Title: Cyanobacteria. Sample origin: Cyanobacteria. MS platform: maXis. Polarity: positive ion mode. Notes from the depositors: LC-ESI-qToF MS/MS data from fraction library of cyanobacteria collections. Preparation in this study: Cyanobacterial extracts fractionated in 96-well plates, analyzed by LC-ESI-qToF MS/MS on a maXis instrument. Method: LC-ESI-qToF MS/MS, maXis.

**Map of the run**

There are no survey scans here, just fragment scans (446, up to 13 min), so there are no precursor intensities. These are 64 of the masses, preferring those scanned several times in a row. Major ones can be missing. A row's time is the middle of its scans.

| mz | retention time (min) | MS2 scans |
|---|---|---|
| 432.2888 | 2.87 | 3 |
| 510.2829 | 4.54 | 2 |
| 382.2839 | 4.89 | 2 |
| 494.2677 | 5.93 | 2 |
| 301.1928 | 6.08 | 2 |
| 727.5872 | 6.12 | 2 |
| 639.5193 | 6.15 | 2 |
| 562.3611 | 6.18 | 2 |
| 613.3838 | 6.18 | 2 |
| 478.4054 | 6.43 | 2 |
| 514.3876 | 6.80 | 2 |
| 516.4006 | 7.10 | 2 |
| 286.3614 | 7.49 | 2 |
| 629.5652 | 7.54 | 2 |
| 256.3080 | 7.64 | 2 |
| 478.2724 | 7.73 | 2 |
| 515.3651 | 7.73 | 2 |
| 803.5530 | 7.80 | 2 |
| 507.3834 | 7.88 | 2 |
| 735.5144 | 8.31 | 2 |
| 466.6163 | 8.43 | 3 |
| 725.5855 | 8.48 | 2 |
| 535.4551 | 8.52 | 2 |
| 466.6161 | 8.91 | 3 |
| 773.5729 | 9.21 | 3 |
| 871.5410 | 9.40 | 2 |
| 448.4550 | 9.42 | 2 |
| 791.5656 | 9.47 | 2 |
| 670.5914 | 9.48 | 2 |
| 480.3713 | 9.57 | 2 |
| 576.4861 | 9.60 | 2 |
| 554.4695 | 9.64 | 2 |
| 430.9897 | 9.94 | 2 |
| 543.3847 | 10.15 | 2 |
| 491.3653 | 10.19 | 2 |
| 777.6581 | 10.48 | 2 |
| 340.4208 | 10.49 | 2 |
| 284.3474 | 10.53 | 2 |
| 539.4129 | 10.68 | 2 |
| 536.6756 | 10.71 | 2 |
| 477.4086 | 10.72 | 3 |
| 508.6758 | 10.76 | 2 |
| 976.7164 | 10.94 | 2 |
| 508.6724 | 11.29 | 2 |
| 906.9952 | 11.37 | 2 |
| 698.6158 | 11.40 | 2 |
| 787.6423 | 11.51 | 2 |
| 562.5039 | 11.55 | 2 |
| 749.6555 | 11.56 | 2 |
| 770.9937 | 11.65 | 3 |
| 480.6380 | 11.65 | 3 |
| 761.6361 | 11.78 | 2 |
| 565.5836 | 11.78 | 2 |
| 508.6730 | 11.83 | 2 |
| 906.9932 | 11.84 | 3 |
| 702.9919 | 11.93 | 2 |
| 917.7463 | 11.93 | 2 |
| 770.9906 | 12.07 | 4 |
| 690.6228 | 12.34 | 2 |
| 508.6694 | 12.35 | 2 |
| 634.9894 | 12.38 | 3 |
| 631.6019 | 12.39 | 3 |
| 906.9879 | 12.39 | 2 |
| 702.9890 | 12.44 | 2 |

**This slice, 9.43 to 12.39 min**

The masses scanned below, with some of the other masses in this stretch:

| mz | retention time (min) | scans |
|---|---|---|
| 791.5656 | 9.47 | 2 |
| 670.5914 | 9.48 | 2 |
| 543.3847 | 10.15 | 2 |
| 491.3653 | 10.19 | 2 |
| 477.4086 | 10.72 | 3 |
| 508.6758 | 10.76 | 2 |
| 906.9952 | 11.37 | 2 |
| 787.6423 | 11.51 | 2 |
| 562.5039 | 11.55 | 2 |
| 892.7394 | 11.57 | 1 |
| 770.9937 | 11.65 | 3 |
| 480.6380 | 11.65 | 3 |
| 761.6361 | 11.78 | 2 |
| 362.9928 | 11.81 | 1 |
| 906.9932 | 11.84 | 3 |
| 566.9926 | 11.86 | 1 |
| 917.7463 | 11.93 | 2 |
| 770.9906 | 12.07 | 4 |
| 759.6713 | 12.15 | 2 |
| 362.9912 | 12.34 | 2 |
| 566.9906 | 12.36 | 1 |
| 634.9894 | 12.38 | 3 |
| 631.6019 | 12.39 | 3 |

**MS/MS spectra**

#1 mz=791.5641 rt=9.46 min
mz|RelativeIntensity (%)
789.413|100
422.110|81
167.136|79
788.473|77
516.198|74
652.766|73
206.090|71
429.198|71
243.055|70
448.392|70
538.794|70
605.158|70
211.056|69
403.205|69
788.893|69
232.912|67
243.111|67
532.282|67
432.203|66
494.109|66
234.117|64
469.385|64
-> Tentative composition C44H81NaO8P+. This ion alone may not settle the call.

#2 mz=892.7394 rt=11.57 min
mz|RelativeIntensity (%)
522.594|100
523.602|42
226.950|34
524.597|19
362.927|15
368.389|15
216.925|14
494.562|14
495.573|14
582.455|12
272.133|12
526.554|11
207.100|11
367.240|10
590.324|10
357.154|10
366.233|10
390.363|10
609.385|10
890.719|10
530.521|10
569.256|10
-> Assigned ions: 522.594 C36H76N+, 494.562 C34H72N+, 368.389 C24H50NO+. Tentative composition C57H98NO6+.

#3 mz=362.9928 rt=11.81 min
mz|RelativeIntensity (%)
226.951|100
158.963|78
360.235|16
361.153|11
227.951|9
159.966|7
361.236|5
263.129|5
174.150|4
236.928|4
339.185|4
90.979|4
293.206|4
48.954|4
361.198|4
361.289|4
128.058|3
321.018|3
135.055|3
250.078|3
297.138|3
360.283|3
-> Reads as inorganic or metal-containing ion.

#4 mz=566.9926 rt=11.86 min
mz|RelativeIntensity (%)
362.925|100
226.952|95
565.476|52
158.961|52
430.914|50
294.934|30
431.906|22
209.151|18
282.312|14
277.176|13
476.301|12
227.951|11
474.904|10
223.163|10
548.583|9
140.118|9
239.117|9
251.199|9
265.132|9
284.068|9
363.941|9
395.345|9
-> Reads as inorganic or metal-containing ion. A better scan would help confirm this.

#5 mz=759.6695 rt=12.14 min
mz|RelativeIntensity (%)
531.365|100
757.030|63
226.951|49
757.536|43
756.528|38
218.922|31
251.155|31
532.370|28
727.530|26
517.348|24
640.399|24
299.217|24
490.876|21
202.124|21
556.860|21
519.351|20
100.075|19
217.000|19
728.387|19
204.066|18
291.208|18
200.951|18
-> Tentative composition C50H88NaO3+. This ion alone may not settle the call. Some main peaks are unassigned, so the spectrum may be mixed.

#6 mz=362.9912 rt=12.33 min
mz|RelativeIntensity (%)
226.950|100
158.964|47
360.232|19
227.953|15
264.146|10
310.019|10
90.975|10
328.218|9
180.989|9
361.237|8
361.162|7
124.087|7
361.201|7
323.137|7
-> Reads as inorganic or metal-containing ion.

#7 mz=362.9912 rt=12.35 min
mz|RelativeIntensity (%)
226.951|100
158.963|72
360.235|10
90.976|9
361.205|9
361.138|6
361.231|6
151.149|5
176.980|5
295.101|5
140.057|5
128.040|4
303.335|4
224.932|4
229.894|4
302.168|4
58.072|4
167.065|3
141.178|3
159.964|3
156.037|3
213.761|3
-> Reads as inorganic or metal-containing ion.

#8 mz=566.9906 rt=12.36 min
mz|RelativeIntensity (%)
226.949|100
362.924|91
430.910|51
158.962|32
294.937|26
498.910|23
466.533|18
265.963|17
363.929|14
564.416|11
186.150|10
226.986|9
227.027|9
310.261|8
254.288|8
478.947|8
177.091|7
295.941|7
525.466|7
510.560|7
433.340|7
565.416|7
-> Reads as inorganic or metal-containing ion.

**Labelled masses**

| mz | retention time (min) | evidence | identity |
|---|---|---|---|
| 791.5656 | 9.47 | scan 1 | tentatively C44H81NaO8P+ |
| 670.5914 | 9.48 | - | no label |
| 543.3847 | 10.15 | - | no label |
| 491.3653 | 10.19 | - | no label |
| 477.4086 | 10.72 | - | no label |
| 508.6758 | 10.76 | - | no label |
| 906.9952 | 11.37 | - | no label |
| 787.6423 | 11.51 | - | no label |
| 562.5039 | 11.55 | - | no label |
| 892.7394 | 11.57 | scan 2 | tentatively C57H98NO6+ |
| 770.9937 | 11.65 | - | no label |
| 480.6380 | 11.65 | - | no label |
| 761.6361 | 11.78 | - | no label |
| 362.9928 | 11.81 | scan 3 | probably an inorganic or metal-containing ion |
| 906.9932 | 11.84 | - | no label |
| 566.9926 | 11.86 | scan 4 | probably an inorganic or metal-containing ion |
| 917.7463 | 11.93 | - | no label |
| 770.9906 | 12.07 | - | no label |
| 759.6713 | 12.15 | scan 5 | tentatively C50H88NaO3+ (the spectrum may be mixed) |
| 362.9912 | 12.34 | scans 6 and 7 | probably an inorganic or metal-containing ion |
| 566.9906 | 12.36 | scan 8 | probably an inorganic or metal-containing ion |
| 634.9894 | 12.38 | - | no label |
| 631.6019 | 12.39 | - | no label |